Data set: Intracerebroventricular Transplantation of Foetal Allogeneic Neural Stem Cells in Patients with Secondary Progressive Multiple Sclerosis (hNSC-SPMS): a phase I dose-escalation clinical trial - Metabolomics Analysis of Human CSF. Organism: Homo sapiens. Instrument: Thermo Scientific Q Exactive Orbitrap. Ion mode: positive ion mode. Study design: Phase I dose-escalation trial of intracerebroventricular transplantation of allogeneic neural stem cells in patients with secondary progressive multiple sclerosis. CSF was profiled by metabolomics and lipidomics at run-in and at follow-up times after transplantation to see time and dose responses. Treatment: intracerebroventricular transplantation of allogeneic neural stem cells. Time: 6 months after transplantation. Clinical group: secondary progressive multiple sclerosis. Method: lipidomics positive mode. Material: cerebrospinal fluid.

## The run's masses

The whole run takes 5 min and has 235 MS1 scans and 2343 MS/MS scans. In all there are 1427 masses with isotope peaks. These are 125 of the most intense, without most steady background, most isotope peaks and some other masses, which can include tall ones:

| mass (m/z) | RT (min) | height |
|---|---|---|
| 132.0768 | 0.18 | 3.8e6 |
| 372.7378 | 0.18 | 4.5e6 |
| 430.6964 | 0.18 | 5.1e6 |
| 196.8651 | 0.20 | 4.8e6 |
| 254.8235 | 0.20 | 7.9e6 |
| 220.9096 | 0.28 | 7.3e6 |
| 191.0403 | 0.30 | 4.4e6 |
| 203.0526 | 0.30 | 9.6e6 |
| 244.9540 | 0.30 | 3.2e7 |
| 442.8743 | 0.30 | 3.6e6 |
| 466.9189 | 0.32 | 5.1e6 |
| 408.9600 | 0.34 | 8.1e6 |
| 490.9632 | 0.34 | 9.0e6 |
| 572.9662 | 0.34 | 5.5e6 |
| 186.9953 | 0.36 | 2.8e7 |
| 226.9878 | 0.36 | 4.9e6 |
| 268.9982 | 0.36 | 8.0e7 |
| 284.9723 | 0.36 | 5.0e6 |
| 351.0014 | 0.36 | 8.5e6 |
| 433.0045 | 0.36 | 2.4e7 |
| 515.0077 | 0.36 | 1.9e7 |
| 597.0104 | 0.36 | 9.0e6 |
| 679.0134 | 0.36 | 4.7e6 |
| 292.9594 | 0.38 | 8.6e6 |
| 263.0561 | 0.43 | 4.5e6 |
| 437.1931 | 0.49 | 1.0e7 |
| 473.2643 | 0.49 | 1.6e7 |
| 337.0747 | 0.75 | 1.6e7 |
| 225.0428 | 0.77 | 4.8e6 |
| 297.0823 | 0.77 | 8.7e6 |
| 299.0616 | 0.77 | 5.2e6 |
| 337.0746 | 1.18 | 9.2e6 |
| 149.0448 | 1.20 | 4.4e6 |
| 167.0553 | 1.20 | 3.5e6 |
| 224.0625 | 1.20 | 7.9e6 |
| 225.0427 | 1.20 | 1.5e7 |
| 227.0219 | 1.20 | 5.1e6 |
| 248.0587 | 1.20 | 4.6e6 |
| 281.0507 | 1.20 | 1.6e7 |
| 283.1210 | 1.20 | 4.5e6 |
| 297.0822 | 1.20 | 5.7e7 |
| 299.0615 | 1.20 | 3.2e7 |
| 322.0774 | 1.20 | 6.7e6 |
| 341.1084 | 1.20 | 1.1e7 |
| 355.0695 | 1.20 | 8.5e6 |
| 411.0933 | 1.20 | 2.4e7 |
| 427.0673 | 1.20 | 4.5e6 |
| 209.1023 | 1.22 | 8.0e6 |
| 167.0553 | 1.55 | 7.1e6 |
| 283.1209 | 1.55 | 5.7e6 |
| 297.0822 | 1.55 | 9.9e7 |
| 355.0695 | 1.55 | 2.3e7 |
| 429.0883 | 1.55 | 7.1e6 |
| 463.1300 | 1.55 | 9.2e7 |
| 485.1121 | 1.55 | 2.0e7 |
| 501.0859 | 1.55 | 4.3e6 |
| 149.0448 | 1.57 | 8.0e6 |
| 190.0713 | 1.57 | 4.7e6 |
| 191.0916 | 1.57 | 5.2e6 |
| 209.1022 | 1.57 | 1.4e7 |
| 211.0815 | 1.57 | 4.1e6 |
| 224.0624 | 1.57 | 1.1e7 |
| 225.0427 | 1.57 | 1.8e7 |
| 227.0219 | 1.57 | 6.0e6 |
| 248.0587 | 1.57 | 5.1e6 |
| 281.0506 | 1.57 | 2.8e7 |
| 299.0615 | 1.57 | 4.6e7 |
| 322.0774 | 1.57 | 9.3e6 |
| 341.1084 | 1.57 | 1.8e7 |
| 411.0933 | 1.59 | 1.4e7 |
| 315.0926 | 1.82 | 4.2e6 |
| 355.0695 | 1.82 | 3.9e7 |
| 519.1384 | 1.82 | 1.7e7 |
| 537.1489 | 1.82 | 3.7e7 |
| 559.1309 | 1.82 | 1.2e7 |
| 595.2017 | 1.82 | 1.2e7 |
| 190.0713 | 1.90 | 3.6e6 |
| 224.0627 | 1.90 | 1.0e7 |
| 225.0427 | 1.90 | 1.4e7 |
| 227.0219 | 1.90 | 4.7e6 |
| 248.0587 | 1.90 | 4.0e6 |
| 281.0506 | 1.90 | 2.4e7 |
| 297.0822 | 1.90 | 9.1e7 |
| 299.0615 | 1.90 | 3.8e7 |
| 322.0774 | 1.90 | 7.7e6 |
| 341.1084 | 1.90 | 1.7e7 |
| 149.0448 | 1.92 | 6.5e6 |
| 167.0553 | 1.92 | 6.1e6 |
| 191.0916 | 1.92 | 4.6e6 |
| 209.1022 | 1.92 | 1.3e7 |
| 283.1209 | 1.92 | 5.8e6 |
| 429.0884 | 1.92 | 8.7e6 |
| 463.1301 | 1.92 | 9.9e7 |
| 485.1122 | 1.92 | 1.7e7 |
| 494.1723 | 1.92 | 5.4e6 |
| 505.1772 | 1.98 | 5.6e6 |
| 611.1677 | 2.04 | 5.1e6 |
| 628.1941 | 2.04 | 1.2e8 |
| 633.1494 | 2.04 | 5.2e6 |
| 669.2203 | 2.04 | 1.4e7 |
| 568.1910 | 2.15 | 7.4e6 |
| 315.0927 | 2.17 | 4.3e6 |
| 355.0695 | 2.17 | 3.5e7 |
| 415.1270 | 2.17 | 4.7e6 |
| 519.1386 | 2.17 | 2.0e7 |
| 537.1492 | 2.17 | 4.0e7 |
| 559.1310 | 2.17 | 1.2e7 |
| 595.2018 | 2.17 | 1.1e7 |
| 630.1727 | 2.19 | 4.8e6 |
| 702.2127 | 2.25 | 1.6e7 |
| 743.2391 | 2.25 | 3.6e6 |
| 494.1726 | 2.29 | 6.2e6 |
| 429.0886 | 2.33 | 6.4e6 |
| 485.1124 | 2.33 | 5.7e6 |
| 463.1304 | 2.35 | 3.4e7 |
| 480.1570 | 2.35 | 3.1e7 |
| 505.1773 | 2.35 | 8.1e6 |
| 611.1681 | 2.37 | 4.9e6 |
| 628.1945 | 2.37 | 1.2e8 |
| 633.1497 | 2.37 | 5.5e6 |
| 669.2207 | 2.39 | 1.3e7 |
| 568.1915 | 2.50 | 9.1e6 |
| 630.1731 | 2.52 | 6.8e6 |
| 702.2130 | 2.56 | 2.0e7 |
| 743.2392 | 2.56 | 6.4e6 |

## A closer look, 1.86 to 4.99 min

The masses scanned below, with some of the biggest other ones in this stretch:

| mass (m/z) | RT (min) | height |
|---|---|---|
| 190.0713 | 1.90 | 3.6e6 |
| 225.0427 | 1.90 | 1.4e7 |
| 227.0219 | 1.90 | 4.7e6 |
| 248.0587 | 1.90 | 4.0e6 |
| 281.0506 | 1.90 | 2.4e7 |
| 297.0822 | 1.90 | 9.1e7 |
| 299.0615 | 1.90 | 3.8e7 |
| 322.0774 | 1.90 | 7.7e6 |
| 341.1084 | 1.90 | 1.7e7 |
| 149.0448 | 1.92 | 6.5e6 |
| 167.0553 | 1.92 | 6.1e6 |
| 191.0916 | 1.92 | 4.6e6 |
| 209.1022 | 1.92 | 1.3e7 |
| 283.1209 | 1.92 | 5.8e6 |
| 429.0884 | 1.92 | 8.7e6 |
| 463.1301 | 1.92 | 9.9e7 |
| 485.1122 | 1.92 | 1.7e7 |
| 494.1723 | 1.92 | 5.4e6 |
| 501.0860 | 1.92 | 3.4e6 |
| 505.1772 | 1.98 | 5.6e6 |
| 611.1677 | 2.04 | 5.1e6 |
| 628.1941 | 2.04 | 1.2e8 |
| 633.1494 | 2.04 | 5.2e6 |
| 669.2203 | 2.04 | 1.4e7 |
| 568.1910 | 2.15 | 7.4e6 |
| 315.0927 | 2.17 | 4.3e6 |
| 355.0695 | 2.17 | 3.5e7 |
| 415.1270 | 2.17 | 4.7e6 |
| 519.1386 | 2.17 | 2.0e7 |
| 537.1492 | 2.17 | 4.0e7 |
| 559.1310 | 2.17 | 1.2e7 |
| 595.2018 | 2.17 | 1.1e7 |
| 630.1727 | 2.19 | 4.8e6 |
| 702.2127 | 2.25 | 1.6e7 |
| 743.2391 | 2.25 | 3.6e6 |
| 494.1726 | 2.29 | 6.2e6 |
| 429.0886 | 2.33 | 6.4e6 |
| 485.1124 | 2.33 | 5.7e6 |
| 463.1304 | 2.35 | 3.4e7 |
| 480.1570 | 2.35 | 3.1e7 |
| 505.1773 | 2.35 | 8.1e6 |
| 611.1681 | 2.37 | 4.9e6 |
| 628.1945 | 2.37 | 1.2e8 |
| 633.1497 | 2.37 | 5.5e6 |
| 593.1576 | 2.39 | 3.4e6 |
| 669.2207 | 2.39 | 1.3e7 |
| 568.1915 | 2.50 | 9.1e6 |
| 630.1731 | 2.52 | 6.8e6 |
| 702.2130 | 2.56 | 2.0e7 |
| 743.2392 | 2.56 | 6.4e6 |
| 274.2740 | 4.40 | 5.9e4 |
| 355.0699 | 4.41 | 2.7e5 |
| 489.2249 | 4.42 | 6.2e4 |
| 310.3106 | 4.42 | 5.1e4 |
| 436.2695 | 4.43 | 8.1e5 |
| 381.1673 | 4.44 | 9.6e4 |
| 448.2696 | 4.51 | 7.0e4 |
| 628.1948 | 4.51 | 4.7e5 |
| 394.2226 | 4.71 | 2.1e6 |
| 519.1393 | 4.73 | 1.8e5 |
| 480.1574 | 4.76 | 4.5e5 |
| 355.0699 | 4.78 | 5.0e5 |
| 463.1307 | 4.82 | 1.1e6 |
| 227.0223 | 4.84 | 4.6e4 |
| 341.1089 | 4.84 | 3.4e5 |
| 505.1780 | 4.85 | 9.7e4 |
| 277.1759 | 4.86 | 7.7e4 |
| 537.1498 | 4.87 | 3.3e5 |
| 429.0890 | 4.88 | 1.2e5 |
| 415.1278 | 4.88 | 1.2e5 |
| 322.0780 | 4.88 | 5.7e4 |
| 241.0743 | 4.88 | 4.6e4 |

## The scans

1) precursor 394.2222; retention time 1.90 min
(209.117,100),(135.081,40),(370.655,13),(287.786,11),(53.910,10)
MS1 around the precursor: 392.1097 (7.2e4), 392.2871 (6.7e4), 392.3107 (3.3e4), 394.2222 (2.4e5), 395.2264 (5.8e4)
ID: Likely Bisphenol A bis(2,3-dihydroxypropyl) ether, CC(C)(c1ccc(OCC(O)CO)cc1)c1ccc(OCC(O)CO)cc1 (C21H28O6, [M+NH4]+). Likely class: Benzene and substituted derivatives.
Chance of each structure for C21H28O6 [M+NH4]+:
- Bisphenol A bis(2,3-dihydroxypropyl) ether, CC(C)(c1ccc(OCC(O)CO)cc1)c1ccc(OCC(O)CO)cc1 (89%)
- CC(C)(c1ccc(OCCOCO)cc1)c1ccc(OCCOCO)cc1 (3%)
- something else (8%)
Annotated peaks:
- 135.081: C9H11O+
- 209.117: C12H17O3+

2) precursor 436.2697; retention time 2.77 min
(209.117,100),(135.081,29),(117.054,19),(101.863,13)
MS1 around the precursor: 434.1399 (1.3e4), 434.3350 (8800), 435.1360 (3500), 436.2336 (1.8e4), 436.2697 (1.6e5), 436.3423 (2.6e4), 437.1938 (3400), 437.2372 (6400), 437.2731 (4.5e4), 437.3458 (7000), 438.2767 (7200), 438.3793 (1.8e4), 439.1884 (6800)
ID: Likely CC(C)OCC(O)COc1ccc(C(C)(C)c2ccc(OCC(O)CO)cc2)cc1 (C24H34O6, [M+NH4]+). Likely class: Benzene and substituted derivatives.
Chance of each structure for C24H34O6 [M+NH4]+:
- CC(C)OCC(O)COc1ccc(C(C)(C)c2ccc(OCC(O)CO)cc2)cc1 (78%)
- something else (22%)
Annotated peaks:
- 117.054: C5H9O3+
- 135.081: C9H11O+
- 209.117: C12H17O3+

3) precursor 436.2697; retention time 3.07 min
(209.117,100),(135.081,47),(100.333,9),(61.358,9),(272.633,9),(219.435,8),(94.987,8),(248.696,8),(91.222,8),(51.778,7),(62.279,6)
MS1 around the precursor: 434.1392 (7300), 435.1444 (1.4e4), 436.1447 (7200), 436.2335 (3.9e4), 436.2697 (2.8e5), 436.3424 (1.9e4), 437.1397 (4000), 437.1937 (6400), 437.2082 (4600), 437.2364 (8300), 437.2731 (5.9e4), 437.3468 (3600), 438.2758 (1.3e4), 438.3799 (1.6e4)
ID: Best ion formula, uncertain: C24H38NO6+.
Annotated peaks:
- 135.081: C9H11O+
- 209.117: C12H17O3+

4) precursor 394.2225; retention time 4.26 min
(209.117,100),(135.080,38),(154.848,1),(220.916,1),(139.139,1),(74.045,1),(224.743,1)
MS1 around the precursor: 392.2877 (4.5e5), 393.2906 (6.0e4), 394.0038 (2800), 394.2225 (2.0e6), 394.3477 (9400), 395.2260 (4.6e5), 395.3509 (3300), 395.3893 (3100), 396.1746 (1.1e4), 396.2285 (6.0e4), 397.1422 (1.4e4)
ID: Likely Bisphenol A bis(2,3-dihydroxypropyl) ether, CC(C)(c1ccc(OCC(O)CO)cc1)c1ccc(OCC(O)CO)cc1 (C21H28O6, [M+NH4]+). Likely class: Benzene and substituted derivatives.
Chance of each structure for C21H28O6 [M+NH4]+:
- Bisphenol A bis(2,3-dihydroxypropyl) ether, CC(C)(c1ccc(OCC(O)CO)cc1)c1ccc(OCC(O)CO)cc1 (85%)
- something else (15%)
Annotated peaks:
- 135.080: C9H11O+
- 209.117: C12H17O3+

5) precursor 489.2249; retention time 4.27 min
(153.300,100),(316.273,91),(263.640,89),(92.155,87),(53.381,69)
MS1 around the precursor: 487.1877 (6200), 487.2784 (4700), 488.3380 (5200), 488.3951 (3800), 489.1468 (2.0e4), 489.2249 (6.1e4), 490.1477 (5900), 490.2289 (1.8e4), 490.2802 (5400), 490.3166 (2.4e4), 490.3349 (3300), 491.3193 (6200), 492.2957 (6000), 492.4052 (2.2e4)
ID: The ion is C28H34NaO6+. This ion alone may not settle the call. Much of the strong signal is not assigned to this ion.

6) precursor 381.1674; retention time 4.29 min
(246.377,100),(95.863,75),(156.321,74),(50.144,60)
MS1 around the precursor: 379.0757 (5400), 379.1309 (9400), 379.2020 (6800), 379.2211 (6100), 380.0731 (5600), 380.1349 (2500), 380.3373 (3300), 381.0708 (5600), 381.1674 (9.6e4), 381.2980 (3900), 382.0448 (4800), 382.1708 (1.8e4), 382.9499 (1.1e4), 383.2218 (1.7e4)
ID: The ion is C21H26NaO5+. This ion alone may not settle the call. Much of the strong signal is not assigned to this ion.

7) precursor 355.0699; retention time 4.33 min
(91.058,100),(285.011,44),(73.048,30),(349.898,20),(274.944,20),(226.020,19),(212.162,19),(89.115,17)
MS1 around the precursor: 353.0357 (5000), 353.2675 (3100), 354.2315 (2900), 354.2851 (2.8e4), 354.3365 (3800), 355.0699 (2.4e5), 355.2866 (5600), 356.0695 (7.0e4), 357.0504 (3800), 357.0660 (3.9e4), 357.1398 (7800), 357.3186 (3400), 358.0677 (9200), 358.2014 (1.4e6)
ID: Likely siloxane background ion.

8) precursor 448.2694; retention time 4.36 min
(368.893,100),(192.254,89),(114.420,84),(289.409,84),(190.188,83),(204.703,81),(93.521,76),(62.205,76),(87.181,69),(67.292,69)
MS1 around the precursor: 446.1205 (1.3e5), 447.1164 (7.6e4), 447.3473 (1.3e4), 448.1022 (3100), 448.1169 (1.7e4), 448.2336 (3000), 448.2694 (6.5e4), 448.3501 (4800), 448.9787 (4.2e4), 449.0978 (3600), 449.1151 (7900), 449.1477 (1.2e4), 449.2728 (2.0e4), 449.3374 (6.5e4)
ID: Best ion formula, uncertain: C25H38NO6+. A better scan would help confirm this. Much of the strong signal is not assigned to this ion.

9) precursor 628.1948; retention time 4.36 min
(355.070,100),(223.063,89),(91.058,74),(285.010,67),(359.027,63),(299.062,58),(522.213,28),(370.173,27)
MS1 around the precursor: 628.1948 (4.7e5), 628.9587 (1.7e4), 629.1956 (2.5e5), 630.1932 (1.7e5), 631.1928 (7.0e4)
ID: Likely siloxane background ion.

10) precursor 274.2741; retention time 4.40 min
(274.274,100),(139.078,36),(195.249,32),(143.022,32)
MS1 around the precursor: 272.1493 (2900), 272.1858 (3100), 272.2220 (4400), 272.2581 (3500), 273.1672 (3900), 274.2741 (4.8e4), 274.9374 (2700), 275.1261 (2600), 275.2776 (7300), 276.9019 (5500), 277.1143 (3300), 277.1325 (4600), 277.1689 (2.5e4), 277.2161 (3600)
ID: Best ion formula, uncertain: C16H36NO2+. Much of the strong signal is not assigned to this ion.

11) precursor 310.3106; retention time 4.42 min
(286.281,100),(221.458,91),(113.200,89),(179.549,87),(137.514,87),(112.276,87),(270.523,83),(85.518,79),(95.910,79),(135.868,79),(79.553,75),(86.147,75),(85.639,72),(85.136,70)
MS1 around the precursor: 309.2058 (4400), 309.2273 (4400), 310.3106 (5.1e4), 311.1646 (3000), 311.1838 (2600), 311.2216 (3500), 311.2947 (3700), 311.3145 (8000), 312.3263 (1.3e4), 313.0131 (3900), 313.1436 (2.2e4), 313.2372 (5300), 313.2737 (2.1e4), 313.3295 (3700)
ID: Best ion formula, uncertain: C20H40NO+. Much of the strong signal is not assigned to this ion.

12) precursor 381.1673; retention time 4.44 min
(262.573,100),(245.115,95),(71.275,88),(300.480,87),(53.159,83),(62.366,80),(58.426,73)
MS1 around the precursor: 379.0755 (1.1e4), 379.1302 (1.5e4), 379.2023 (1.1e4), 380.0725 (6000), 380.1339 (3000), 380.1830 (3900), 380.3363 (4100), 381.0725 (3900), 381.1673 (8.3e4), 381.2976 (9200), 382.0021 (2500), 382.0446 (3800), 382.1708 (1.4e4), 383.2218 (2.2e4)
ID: The ion is C21H26NaO5+. This ion alone may not settle the call. Much of the strong signal is not assigned to this ion.

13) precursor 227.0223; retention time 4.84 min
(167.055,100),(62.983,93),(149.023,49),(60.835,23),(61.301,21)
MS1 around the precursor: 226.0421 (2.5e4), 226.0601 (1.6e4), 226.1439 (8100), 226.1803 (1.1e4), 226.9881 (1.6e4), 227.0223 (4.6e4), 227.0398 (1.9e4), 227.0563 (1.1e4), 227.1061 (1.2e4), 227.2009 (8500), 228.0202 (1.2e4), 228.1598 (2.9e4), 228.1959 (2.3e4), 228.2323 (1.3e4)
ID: Likely siloxane background ion. The spectrum may be mixed.

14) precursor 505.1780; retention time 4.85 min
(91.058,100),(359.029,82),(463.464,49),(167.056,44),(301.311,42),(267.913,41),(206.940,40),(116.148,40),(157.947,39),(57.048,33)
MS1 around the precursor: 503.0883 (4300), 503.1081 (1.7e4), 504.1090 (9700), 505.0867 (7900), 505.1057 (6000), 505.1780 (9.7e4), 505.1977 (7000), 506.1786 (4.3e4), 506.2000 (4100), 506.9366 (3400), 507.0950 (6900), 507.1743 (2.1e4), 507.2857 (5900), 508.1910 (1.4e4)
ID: Likely siloxane background ion. A better scan would help confirm this.

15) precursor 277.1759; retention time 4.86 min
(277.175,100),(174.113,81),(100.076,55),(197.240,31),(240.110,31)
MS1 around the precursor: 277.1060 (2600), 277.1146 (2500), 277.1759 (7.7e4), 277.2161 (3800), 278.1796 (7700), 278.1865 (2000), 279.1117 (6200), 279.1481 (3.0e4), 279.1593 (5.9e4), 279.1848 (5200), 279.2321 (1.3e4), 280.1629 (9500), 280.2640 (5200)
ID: Best ion formula, uncertain: C12H25N2O5+.
Annotated peaks:
- 100.076: C5H10NO+
- 174.113: C8H16NO3+
- 277.175: precursor

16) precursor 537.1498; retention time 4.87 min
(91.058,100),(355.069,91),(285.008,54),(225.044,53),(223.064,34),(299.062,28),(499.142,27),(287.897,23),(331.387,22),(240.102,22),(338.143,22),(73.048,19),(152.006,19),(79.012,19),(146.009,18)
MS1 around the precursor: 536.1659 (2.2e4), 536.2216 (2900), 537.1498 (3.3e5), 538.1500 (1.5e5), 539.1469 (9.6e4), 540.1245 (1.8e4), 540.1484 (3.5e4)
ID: Likely siloxane background ion.

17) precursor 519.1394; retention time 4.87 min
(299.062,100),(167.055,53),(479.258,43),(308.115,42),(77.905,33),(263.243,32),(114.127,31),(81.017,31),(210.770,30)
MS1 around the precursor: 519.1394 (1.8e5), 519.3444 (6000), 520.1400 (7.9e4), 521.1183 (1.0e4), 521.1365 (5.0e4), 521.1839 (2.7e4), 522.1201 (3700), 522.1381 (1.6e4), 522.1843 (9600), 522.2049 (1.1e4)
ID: Likely siloxane background ion. A better scan would help confirm this.

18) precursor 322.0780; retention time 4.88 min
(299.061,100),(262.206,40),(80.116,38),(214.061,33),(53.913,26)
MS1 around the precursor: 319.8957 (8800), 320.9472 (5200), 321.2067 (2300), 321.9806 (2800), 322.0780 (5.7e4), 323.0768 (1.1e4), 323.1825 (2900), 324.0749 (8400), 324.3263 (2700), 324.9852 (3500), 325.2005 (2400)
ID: Likely siloxane background ion. A better scan would help confirm this.

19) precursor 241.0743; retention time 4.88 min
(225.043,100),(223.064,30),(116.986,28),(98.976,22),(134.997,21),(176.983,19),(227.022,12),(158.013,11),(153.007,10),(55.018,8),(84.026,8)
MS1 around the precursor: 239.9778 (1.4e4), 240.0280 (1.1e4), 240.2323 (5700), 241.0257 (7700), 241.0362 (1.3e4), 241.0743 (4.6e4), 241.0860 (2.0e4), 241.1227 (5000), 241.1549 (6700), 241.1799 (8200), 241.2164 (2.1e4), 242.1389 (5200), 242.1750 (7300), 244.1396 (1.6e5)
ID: Likely siloxane background ion. The spectrum may be mixed.

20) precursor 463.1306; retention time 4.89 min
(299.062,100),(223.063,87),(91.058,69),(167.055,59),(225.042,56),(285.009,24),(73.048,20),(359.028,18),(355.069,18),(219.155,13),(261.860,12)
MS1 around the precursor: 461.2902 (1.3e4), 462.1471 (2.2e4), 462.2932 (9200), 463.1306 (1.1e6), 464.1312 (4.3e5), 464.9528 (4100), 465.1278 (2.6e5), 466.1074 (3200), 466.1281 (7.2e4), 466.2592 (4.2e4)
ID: Likely siloxane background ion.

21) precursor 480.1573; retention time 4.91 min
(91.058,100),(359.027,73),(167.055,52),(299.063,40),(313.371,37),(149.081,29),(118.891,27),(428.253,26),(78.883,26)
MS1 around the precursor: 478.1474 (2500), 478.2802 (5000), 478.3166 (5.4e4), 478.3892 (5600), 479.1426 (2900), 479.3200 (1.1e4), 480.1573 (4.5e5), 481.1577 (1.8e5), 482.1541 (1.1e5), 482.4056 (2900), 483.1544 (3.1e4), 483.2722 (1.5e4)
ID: Likely siloxane background ion.

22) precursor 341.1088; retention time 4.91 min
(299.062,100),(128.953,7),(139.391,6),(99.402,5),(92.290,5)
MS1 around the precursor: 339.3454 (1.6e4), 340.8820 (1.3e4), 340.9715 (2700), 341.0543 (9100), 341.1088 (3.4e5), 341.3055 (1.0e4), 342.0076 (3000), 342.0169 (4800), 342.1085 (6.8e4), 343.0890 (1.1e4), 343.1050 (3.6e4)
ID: Likely siloxane background ion.

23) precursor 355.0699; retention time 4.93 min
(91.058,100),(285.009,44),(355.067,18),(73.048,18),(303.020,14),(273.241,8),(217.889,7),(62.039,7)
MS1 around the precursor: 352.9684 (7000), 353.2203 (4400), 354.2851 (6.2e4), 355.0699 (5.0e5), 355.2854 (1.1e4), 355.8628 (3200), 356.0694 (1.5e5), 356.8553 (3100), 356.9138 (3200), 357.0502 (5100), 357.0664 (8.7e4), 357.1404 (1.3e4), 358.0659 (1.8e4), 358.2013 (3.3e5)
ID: Likely siloxane background ion.

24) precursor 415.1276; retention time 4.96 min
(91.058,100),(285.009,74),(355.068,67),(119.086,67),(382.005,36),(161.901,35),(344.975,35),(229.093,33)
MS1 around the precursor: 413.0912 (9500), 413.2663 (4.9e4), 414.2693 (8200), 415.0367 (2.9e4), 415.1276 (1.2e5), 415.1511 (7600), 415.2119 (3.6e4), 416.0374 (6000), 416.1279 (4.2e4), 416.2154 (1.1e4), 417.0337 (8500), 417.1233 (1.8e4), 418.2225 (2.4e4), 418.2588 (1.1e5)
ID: Likely siloxane background ion.

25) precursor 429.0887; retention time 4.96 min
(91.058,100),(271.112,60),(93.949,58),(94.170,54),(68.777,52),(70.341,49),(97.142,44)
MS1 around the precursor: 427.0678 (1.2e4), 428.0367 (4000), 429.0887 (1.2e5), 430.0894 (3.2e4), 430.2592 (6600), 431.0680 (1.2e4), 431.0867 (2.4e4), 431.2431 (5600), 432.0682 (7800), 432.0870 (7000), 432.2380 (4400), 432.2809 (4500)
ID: Likely siloxane background ion. A better scan would help confirm this.

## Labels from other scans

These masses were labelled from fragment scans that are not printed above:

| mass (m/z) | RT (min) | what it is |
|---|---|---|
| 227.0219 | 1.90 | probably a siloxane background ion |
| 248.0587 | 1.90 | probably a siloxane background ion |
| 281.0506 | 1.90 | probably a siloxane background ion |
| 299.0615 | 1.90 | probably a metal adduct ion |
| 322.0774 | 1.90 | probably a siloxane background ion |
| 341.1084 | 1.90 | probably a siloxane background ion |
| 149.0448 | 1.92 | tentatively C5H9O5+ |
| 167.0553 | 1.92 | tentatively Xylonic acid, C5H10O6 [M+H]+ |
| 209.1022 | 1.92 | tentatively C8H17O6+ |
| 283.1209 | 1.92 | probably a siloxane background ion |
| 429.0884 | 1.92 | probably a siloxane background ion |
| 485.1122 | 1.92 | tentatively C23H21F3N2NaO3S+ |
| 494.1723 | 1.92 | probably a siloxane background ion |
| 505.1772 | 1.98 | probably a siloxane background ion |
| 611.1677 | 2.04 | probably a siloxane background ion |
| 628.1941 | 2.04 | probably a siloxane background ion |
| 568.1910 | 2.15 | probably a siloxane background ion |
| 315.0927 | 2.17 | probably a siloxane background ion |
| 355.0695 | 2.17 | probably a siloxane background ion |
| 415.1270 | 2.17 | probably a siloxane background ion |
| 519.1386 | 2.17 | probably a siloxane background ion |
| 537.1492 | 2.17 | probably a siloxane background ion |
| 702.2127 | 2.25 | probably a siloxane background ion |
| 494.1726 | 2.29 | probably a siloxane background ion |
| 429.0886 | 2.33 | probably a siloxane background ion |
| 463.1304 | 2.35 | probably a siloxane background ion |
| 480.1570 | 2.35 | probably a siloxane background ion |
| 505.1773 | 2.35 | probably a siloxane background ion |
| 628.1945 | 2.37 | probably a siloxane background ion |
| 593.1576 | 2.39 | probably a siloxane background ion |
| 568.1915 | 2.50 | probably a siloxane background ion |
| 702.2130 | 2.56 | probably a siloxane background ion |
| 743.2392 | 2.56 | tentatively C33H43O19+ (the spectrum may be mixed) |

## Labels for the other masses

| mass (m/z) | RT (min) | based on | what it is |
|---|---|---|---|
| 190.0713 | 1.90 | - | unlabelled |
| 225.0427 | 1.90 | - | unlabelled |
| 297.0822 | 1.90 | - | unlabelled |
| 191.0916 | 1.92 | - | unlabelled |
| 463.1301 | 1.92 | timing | probably [M+H]+ of the molecule that gives 485.1122 (tentatively C23H21F3N2O3S) |
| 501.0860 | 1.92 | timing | probably [M+K]+ of the molecule that gives 485.1122 (tentatively C23H21F3N2O3S) |
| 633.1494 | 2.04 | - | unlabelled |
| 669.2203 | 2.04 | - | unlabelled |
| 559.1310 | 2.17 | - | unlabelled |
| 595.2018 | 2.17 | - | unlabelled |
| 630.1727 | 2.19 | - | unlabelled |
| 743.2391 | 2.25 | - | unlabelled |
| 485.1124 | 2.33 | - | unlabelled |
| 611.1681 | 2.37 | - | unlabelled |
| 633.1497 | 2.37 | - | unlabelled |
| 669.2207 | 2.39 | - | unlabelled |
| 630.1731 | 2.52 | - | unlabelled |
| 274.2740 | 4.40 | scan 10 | tentatively C16H36NO2+ (the spectrum may be mixed) |
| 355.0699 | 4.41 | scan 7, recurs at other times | probably a siloxane background ion (perhaps background, or a peak's tail) |
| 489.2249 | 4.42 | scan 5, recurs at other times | probably C28H34NaO6+ (the spectrum may be mixed) (perhaps background, or a peak's tail) |
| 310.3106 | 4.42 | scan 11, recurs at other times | tentatively C20H40NO+ (the spectrum may be mixed) (perhaps background, or a peak's tail) |
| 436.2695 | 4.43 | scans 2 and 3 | likely CC(C)OCC(O)COc1ccc(C(C)(C)c2ccc(OCC(O)CO)cc2)cc1, C24H34O6 [M+NH4]+, usually a lab contaminant |
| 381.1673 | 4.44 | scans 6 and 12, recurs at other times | probably C21H26NaO5+ (the spectrum may be mixed) (perhaps background, or a peak's tail) |
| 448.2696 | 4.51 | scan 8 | tentatively C25H38NO6+ (the spectrum may be mixed) |
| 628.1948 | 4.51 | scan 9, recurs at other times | probably a siloxane background ion (perhaps background, or a peak's tail) |
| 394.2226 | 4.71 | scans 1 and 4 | likely Bisphenol A bis(2,3-dihydroxypropyl) ether, C21H28O6 [M+NH4]+, usually a lab contaminant |
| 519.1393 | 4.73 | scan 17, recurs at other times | probably a siloxane background ion (perhaps background, or a peak's tail) |
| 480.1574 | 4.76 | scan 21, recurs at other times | probably a siloxane background ion (perhaps background, or a peak's tail) |
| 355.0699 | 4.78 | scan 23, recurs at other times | probably a siloxane background ion (perhaps background, or a peak's tail) |
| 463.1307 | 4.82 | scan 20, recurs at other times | probably a siloxane background ion (perhaps background, or a peak's tail) |
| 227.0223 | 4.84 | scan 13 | probably a siloxane background ion |
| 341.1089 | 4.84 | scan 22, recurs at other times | probably a siloxane background ion (perhaps background, or a peak's tail) |
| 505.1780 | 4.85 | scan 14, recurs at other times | probably a siloxane background ion (perhaps background, or a peak's tail) |
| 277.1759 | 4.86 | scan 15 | tentatively C12H25N2O5+ |
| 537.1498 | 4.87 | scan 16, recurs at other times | probably a siloxane background ion (perhaps background, or a peak's tail) |
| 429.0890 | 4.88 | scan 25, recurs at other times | probably a siloxane background ion (perhaps background, or a peak's tail) |
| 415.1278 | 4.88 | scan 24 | probably a siloxane background ion |
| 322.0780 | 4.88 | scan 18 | probably a siloxane background ion |
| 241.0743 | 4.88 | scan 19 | probably a siloxane background ion |

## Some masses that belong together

- At 1.92 min, 3 masses probably come from one molecule, C23H21F3N2O3S: 485.1122 [M+Na]+, 463.1301 [M+H]+ and 501.0860 [M+K]+.